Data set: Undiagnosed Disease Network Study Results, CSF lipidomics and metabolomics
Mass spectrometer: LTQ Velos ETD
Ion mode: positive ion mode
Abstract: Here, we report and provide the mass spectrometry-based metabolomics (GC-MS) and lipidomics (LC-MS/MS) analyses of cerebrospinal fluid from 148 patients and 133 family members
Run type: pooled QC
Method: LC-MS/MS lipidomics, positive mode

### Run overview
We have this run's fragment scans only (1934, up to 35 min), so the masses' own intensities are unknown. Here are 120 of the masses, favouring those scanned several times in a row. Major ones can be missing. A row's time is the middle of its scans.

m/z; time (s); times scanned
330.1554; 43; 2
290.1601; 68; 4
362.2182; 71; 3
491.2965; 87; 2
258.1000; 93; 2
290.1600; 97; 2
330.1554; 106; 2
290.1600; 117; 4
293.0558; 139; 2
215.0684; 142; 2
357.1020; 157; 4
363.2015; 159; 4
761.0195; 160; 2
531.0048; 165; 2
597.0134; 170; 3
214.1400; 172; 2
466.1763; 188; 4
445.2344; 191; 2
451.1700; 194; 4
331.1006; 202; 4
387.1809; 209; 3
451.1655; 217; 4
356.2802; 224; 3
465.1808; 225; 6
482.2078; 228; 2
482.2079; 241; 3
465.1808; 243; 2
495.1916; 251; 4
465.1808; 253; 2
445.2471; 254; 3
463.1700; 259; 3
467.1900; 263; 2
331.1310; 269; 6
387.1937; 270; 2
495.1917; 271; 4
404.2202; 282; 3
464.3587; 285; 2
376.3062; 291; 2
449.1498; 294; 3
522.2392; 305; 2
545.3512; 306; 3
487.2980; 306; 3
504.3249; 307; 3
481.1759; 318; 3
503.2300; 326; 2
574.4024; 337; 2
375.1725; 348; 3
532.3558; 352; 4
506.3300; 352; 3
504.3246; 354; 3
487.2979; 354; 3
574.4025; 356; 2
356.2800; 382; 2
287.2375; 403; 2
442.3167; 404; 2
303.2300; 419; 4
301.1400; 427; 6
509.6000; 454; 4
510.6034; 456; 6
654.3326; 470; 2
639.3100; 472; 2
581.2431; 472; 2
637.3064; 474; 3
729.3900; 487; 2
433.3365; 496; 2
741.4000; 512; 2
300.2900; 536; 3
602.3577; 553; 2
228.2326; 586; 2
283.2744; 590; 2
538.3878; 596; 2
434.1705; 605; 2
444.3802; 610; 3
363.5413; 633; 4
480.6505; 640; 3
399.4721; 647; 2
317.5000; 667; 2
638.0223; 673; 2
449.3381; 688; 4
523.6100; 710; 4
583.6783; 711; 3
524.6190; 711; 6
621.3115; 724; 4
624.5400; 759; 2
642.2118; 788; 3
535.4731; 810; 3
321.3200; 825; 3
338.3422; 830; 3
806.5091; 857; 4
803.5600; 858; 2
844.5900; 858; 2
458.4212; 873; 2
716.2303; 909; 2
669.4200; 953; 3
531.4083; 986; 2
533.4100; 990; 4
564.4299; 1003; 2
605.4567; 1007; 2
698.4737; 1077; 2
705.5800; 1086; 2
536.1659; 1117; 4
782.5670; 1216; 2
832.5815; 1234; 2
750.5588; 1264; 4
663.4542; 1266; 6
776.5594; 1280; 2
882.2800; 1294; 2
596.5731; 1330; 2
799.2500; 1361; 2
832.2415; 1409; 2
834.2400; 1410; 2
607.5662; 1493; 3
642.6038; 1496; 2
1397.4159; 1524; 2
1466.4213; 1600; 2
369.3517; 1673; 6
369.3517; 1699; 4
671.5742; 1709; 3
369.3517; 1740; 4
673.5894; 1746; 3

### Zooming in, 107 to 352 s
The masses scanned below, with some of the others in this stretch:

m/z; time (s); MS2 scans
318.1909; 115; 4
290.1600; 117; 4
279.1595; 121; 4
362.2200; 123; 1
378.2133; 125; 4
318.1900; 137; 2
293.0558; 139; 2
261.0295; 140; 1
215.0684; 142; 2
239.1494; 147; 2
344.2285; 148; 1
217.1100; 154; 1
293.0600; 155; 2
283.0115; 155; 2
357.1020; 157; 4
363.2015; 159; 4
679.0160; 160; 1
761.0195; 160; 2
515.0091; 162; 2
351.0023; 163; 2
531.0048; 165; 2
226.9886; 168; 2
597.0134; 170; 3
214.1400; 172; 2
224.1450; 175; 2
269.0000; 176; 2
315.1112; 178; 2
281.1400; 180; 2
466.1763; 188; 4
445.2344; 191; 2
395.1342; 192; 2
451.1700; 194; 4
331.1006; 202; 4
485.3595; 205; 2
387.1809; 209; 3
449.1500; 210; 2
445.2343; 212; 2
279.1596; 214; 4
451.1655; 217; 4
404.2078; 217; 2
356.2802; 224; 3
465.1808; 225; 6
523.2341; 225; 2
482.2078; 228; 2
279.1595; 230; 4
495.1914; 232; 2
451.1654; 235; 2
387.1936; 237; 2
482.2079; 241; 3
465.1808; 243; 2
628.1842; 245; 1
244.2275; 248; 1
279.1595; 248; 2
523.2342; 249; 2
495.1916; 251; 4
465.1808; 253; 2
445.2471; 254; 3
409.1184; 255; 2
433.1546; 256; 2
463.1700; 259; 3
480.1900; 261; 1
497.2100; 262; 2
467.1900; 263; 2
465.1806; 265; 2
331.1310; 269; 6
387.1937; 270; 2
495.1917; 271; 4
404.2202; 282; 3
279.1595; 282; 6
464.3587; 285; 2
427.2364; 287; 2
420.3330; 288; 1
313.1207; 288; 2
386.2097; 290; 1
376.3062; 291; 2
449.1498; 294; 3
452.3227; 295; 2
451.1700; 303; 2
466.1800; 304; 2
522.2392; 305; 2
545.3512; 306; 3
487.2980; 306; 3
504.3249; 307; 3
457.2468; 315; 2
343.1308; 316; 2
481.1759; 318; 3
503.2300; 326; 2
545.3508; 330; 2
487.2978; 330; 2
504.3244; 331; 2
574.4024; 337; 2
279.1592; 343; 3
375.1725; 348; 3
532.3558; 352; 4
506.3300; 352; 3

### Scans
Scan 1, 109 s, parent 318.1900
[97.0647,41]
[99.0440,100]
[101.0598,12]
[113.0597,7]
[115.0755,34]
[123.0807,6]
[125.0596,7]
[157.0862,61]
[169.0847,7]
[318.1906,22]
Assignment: Ion C15H28NO6+, likely [M+NH4]+ of C15H24O6; structure open.
Peak assignments: 97.0647 C6H9O+; 99.0440 C5H7O2+; 101.0598 C5H9O2+; 113.0597 C6H9O2+; 115.0755 C6H11O2+; 123.0807 C8H11O+; 125.0596 C7H9O2+; 157.0862 C8H13O3+; 318.1906 precursor

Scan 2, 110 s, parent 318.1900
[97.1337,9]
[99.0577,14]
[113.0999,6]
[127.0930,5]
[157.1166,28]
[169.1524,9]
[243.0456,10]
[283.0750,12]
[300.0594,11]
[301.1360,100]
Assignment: Ion formula C15H28NO6+; adduct and structure open. A better scan would help confirm this. Much of the strong signal is not assigned to this ion.

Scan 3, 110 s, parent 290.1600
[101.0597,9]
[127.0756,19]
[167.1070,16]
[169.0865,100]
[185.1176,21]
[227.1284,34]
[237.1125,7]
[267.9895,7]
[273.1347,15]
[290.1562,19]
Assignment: Ion formula C13H24NO6+; adduct and structure open.
Peak assignments: 101.0597 C5H9O2+; 127.0756 C7H11O2+; 167.1070 C10H15O2+; 169.0865 C9H13O3+; 185.1176 C10H17O3+; 227.1284 C12H19O4+ loss of CH5NO2; 237.1125 C13H17O4+ loss of 2 H2O + NH3; 273.1347 C13H21O6+ loss of NH3

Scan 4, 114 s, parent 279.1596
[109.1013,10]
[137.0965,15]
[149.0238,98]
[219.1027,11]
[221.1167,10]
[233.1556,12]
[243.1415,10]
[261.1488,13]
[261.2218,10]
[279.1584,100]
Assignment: Ion C16H23O4+, likely [M+H]+ of C16H22O4; structure open.
Candidates for C16H22O4 [M+H]+, with the chance of each: Dibutyl phthalate, CCCCOC(=O)c1ccccc1C(=O)OCCCC 0.16; MEHP, CCCCC(CC)COC(=O)c1ccccc1C(=O)O 0.09; Octyl hydrogen phthalate, CCCCCCCCOC(=O)c1ccccc1C(=O)O 0.09; Diisobutyl phthalate, CC(C)COC(=O)c1ccccc1C(=O)OCC(C)C 0.03; none of these 0.63
Peak assignments: 109.1013 C8H13+; 137.0965 C9H13O+; 149.0238 C8H5O3+; 219.1027 C13H15O3+ loss of C3H8O; 221.1167 C13H17O3+ loss of C3H6O; 233.1556 C15H21O2+ loss of CH2O2; 261.1488 C16H21O3+ loss of H2O; 279.1584 precursor

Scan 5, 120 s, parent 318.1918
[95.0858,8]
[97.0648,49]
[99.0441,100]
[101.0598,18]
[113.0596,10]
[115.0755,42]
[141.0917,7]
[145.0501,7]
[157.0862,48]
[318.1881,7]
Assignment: Ion C15H28NO6+, likely [M+NH4]+ of C15H24O6; structure open.
Peak assignments: 95.0858 C7H11+; 97.0648 C6H9O+; 99.0441 C5H7O2+; 101.0598 C5H9O2+; 113.0596 C6H9O2+; 115.0755 C6H11O2+; 141.0917 C8H13O2+; 145.0501 C6H9O4+; 157.0862 C8H13O3+; 318.1881 precursor

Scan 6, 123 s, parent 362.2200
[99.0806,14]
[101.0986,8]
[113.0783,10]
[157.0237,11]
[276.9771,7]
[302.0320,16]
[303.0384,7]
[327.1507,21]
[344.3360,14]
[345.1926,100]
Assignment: Neutral losses: NH3 to 345.1926. Tentative formulas, best first: C17H32NO7+, score 0.08. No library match.

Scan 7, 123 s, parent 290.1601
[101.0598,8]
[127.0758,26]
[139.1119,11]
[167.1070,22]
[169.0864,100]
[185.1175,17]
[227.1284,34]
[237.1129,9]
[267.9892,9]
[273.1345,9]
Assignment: Ion formula C13H24NO6+; adduct and structure open.
Peak assignments: 101.0598 C5H9O2+; 127.0758 C7H11O2+; 139.1119 C9H15O+; 167.1070 C10H15O2+; 169.0864 C9H13O3+; 185.1175 C10H17O3+; 227.1284 C12H19O4+ loss of CH5NO2; 237.1129 C13H17O4+ loss of 2 H2O + NH3; 273.1345 C13H21O6+ loss of NH3

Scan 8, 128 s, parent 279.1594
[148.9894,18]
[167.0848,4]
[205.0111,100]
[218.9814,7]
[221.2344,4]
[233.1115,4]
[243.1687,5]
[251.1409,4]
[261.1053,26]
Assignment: Ion formula C16H23O4+; adduct and structure open. A better scan would help confirm this. Much of the strong signal is not assigned to this ion.

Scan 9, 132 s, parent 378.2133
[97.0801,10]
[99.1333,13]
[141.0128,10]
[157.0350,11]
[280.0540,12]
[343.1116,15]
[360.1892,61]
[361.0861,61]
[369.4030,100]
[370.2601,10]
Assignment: Tentative composition C17H32NO8+. A better scan would help confirm this. Much of the strong signal is not assigned to this ion.

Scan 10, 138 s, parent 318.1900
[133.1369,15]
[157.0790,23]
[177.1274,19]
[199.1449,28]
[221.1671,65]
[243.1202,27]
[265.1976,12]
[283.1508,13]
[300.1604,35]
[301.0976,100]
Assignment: Tentative composition C15H28NO6+. A better scan would help confirm this. Much of the strong signal is not assigned to this ion.

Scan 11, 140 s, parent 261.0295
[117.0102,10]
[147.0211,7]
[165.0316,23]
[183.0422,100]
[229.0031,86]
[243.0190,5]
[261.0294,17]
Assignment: Likely metal adduct ion.

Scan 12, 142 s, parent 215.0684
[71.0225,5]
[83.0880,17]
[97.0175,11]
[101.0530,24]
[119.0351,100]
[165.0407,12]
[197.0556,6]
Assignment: Tentative composition C11H12NaO3+. A better scan would help confirm this. Much of the strong signal is not assigned to this ion.

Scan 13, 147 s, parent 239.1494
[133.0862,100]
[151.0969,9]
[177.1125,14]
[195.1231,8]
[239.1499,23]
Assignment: pentaethylene glycol, OCCOCCOCCOCCOCCO; C10H22O6, [M+H]+. No standard was run. Class: Organooxygen compounds.
Candidates for C10H22O6 [M+H]+, with the chance of each: pentaethylene glycol, OCCOCCOCCOCCOCCO 0.93; none of these 0.07
Peak assignments: 133.0862 C6H13O3+ from *CCOCCOCCO; 151.0969 C6H15O4+ from *OCCOCCOCCO; 177.1125 C8H17O4+ from *CCOCCOCCOCCO; 195.1231 C8H19O5+ loss of C2H4O; 239.1499 precursor

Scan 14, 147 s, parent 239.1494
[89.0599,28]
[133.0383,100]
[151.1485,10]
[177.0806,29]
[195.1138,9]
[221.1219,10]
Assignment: Ion formula C10H23O6+; adduct and structure open. A better scan would help confirm this. Much of the strong signal is not assigned to this ion.

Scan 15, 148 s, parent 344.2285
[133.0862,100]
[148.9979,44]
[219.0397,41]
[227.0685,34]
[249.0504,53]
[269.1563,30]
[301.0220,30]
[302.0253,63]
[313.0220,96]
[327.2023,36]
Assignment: Ion formula C14H34NO8+; adduct and structure open. A better scan would help confirm this.

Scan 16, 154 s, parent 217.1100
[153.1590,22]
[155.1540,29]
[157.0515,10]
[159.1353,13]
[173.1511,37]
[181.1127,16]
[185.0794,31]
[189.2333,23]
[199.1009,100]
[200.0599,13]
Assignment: Formula: undetermined. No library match.

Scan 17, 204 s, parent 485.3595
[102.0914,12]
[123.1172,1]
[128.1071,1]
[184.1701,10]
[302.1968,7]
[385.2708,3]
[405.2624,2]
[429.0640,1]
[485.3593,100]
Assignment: Ion C26H49N2O6+, likely [M+H]+ of C26H48N2O6; structure open. Class: Piperidines.
Candidates for C26H48N2O6 [M+H]+, with the chance of each: CC1(C)CC(OC(=O)CCC(=O)OC2CC(C)(C)N(CCO)C(C)(C)C2)CC(C)(C)N1CCO 0.49; CCON1C(C)(C)CC(OC(=O)CCC(=O)OC2CC(C)(C)N(OCC)C(C)(C)C2)CC1(C)C 0.05; none of these 0.46
Peak assignments: 102.0914 C5H12NO+; 123.1172 C9H15+; 128.1071 C7H14NO+; 184.1701 C11H22NO+; 302.1968 C15H28NO5+; 385.2708 C20H37N2O5+; 485.3593 precursor

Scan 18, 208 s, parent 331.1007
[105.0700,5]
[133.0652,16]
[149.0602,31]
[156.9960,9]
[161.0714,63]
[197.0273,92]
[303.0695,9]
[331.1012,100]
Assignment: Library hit: 4,4'-Sulfonylbis[2-(prop-2-en-1-yl)phenol]; C18H18O4S; [M+H]+; c1(S(=O)(=O)c2ccc(O)c(CC=C)c2)ccc(O)c(CC=C)c1.
Peak assignments: 105.0700 C8H9+; 133.0652 C9H9O+ from *c1ccc(O)c(CC=C)c1; 149.0602 C9H9O2+; 156.9960 C6H5O3S+; 197.0273 C9H9O3S+ from *S(=O)(=O)c1ccc(O)c(CC=C)c1; 303.0695 C16H15O4S+ loss of C2H4; 331.1012 precursor

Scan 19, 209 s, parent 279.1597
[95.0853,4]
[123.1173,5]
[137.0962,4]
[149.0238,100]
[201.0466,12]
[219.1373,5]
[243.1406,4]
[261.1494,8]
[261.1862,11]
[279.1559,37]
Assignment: Ion C16H23O4+, likely [M+H]+ of C16H22O4; structure open. Class: Benzene and substituted derivatives.
Peak assignments: 95.0853 C7H11+; 123.1173 C9H15+; 137.0962 C9H13O+; 149.0238 C8H5O3+; 219.1373 C14H19O2+ loss of C2H4O2; 261.1494 C16H21O3+ loss of H2O

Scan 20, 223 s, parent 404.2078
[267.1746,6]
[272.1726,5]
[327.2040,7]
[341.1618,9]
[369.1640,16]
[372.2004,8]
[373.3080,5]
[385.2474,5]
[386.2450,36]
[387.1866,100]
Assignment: Tentative composition C22H30NO6+.

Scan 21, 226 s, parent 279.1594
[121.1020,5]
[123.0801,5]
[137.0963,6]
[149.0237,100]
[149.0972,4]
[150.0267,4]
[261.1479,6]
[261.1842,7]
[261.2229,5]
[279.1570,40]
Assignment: Ion C16H23O4+, likely [M+H]+ of C16H22O4; structure open.
Candidates for C16H22O4 [M+H]+, with the chance of each: Dibutyl phthalate, CCCCOC(=O)c1ccccc1C(=O)OCCCC 0.27; Octyl hydrogen phthalate, CCCCCCCCOC(=O)c1ccccc1C(=O)O 0.10; Diisobutyl phthalate, CC(C)COC(=O)c1ccccc1C(=O)OCC(C)C 0.05; bis(prop-1-ynyl) decanedioate, CC#COC(=O)CCCCCCCCC(=O)OC#CC 0.03; none of these 0.55
Peak assignments: 121.1020 C9H13+; 123.0801 C8H11O+; 137.0963 C9H13O+; 149.0237 C8H5O3+; 261.1479 C16H21O3+ loss of H2O; 279.1570 precursor

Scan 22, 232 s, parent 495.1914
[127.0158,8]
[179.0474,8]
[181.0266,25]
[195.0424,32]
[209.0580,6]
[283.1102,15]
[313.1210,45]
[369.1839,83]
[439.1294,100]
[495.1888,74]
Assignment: Neutral losses: C4H8 to 439.1294. Tentative formulas, best first: C21H37O9P2+, score 0.23. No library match.

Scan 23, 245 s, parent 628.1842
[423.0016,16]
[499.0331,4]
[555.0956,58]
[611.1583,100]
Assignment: Neutral losses: NH3 to 611.1583. Tentative formulas, best first: C34H30NO11+, score 0.32; C27H34NO16+, score 0.24. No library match.

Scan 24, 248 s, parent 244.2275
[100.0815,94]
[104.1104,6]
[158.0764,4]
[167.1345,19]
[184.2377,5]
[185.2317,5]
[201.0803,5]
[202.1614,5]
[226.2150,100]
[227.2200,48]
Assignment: Ion formula C14H30NO2+; adduct and structure open.

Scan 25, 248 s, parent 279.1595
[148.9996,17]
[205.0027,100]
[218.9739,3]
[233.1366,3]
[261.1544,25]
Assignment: Ion formula C16H23O4+; adduct and structure open. A better scan would help confirm this. Much of the strong signal is not assigned to this ion.

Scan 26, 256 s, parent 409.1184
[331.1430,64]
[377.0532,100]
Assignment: Likely metal adduct ion. A better scan would help confirm this.

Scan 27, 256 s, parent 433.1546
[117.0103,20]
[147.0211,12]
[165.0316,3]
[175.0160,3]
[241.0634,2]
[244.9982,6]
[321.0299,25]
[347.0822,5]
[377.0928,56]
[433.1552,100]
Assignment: Tentative composition C19H31O7P2+.
Candidates for C19H30O7P2 [M+H]+, with the chance of each: CC(C)(C)c1ccc(OP2(=O)OCC3(COP(=O)(O)C3)CO2)c(C(C)(C)C)c1 (in silico) 0.16; none of these 0.84
Peak assignments: 147.0211 C5H8O3P+; 165.0316 C5H10O4P+; 175.0160 C6H8O4P+; 244.9982 C5H11O7P2+; 321.0299 C11H15O7P2+; 347.0822 C14H21O6P2+ loss of C5H10O; 377.0928 C15H23O7P2+ loss of C4H8; 433.1552 precursor

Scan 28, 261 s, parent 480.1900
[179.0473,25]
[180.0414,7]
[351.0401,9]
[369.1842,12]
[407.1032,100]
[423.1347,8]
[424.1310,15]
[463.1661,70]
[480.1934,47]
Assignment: Neutral losses: NH3 to 463.1661. Tentative formulas, best first: C29H26N3O4+, score 0.27; C27H27N3NaO4+, score 0.21. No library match.

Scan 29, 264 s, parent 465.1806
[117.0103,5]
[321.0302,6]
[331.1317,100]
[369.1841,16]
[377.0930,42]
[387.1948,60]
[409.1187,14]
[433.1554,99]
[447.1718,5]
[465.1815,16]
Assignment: Neutral losses: CH4O to 433.1554, C4H8 to 409.1187. Formula: undetermined. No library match.

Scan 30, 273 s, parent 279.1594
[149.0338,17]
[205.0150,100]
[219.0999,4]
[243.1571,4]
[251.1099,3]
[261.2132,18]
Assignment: Ion formula C16H23O4+; adduct and structure open. A better scan would help confirm this. Much of the strong signal is not assigned to this ion.

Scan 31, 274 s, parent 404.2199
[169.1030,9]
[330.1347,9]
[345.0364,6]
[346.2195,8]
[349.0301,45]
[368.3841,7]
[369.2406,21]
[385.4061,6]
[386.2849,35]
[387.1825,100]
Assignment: Tentative composition C22H26N7O+. A better scan would help confirm this.

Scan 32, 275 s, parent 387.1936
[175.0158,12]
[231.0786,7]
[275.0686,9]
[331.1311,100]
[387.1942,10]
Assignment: Tentative composition C22H23N6O+. Another ion of the same compound would help confirm this.
Peak assignments: 331.1311 C18H15N6O+ loss of C4H8; 387.1942 precursor

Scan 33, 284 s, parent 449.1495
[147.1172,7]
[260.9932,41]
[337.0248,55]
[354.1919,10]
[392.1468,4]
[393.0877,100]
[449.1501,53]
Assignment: Neutral losses: C4H8 to 393.0877. Low-mass fragments fit 147.1172 C11H15+. Formula: undetermined. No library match.

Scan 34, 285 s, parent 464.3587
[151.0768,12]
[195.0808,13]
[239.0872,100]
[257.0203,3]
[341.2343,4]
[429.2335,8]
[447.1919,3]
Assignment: Tentative composition C24H50NO7+. A better scan would help confirm this.

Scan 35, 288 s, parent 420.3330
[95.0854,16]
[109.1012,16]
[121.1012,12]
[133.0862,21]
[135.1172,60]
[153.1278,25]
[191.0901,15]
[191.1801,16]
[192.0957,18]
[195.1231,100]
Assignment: Low-mass fragments fit 135.1172 C10H15+, 121.1012 C9H13+, 109.1012 C8H13+, 95.0854 C7H11+. Tentative formulas, best first: C22H46NO6+, score 0.32. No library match.

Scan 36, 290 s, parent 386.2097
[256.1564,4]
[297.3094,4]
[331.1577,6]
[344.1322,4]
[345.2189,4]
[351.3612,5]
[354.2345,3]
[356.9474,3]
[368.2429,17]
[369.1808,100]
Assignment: Tentative formulas, best first: C19H33NO5P+, score 0.34; C21H28N3O4+, score 0.22. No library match.

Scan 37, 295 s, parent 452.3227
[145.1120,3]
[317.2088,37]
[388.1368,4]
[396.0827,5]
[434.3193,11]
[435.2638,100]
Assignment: Ion formula C22H46NO8+; adduct and structure open. A better scan would help confirm this. Much of the strong signal is not assigned to this ion.

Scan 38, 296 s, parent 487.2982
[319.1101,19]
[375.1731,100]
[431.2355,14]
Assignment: Tentatively CC(C)(C)c1cc2c(c(C(C)(C)C)c1)OP(=O)(O)Oc1c(cc(C(C)(C)C)cc1C(C)(C)C)C2 (C29H43O4P, [M+H]+). Class: Organic phosphoric acids and derivatives.
Candidates for C29H43O4P [M+H]+, with the chance of each: CC(C)(C)c1cc2c(c(C(C)(C)C)c1)OP(=O)(O)Oc1c(cc(C(C)(C)C)cc1C(C)(C)C)C2 0.54; CC(C)(C)c1ccc2c(C(C)(C)C)c1Cc1c(C(C)(C)C)ccc(c1C(C)(C)C)OP(=O)(O)O2 0.04; COP1(=O)Oc2c(cc(C(C)(C)C)cc2C(C)(C)C)-c2cc(C(C)(C)C)cc(C(C)(C)C)c2O1 0.04; CC(C)(C)c1cc2c(c(C(C)(C)C)c1)Cc1c(cc(C(C)(C)C)cc1C(C)(C)C)OP(=O)(O)O2 0.04; none of these 0.34
Peak assignments: 319.1101 C17H20O4P+; 375.1731 C21H28O4P+; 431.2355 C25H36O4P+ loss of C4H8

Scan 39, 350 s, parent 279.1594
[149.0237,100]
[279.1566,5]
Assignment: Ion C16H23O4+, likely [M+H]+ of C16H22O4; structure open. Class: Benzene and substituted derivatives.
Peak assignments: 149.0237 C8H5O3+; 279.1566 precursor

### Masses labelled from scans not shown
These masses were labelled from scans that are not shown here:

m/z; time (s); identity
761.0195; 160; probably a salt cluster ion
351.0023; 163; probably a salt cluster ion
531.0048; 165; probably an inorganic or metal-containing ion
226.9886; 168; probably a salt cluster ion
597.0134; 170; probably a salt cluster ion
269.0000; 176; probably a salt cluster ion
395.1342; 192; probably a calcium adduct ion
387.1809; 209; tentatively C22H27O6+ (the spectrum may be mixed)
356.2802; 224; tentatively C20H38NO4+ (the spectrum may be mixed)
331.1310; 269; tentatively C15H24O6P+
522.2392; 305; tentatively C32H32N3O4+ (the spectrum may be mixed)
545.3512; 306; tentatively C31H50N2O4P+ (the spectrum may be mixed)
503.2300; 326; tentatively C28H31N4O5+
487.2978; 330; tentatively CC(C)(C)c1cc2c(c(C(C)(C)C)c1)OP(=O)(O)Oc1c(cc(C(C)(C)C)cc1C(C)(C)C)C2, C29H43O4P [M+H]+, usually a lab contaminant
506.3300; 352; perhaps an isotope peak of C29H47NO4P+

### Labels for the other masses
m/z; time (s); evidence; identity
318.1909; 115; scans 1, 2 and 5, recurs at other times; probably C15H24O6 [M+NH4]+ (perhaps background, or a peak's tail)
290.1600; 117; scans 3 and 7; C13H24NO6+
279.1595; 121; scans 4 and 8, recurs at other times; probably C16H22O4 [M+H]+ (perhaps background, or a peak's tail)
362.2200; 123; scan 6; unknown
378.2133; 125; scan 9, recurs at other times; tentatively C17H32NO8+ (the spectrum may be mixed) (perhaps background, or a peak's tail)
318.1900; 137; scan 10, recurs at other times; tentatively C15H28NO6+ (the spectrum may be mixed) (perhaps background, or a peak's tail)
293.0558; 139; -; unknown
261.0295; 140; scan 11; probably a metal adduct ion
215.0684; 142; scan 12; tentatively C11H12NaO3+ (the spectrum may be mixed)
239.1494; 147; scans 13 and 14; pentaethylene glycol, C10H22O6 [M+H]+, usually a lab contaminant
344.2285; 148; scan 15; probably C14H34NO8+
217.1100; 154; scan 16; unknown
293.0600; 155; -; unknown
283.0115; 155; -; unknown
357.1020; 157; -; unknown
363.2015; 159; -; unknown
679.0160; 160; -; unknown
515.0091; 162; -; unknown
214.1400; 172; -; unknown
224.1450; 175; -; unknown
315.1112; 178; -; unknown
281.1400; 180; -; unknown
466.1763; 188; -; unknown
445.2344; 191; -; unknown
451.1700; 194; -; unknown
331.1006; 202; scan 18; putatively 4,4'-Sulfonylbis[2-(prop-2-en-1-yl)phenol], C18H18O4S [M+H]+, usually a lab contaminant
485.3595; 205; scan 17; probably C26H48N2O6 [M+H]+
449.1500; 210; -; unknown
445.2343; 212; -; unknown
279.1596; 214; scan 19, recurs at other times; probably C16H22O4 [M+H]+ (perhaps background, or a peak's tail)
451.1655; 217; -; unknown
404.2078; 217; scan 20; tentatively C22H30NO6+
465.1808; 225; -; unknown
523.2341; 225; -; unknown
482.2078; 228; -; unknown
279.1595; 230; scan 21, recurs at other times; probably C16H22O4 [M+H]+ (perhaps background, or a peak's tail)
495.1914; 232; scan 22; unknown
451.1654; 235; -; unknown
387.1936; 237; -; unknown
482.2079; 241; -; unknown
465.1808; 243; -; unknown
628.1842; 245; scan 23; unknown
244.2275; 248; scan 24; probably C14H30NO2+
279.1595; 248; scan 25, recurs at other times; probably C16H23O4+ (the spectrum may be mixed) (perhaps background, or a peak's tail)
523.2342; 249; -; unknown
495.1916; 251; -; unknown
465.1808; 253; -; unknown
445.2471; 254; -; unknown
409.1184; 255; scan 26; probably a metal adduct ion
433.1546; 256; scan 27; tentatively C19H31O7P2+
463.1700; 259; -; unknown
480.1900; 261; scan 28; unknown
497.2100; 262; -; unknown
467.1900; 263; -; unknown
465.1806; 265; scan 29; unknown
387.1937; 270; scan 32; tentatively C22H23N6O+
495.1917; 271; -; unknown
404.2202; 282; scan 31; tentatively C22H26N7O+
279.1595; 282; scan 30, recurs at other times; probably C16H23O4+ (the spectrum may be mixed) (perhaps background, or a peak's tail)
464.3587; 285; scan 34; tentatively C24H50NO7+
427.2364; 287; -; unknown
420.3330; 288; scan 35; unknown
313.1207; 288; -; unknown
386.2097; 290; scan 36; unknown
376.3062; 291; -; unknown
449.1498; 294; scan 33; unknown
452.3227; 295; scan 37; probably C22H46NO8+ (the spectrum may be mixed)
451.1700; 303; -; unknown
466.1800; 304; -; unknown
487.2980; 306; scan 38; tentatively CC(C)(C)c1cc2c(c(C(C)(C)C)c1)OP(=O)(O)Oc1c(cc(C(C)(C)C)cc1C(C)(C)C)C2, C29H43O4P [M+H]+, usually a lab contaminant
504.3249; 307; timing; probably [M+NH4]+ of the molecule that gives 487.2980 (C29H43O4P), usually a lab contaminant
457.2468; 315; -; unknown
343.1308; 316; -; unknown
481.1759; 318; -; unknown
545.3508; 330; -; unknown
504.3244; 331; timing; probably [M+NH4]+ of the molecule that gives 487.2978 (C29H43O4P), usually a lab contaminant
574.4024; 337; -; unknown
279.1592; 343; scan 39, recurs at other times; probably C16H22O4 [M+H]+ (perhaps background, or a peak's tail)
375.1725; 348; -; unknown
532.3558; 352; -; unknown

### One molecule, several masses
- At 306 s, 2 masses probably come from one molecule, tentatively CC(C)(C)c1cc2c(c(C(C)(C)C)c1)OP(=O)(O)Oc1c(cc(C(C)(C)C)cc1C(C)(C)C)C2 (C29H43O4P), usually a lab contaminant: 487.2980 [M+H]+ and 504.3249 [M+NH4]+.
- At 330 s, 2 masses probably come from one molecule, tentatively CC(C)(C)c1cc2c(c(C(C)(C)C)c1)OP(=O)(O)Oc1c(cc(C(C)(C)C)cc1C(C)(C)C)C2 (C29H43O4P), usually a lab contaminant: 487.2978 [M+H]+ and 504.3244 [M+NH4]+.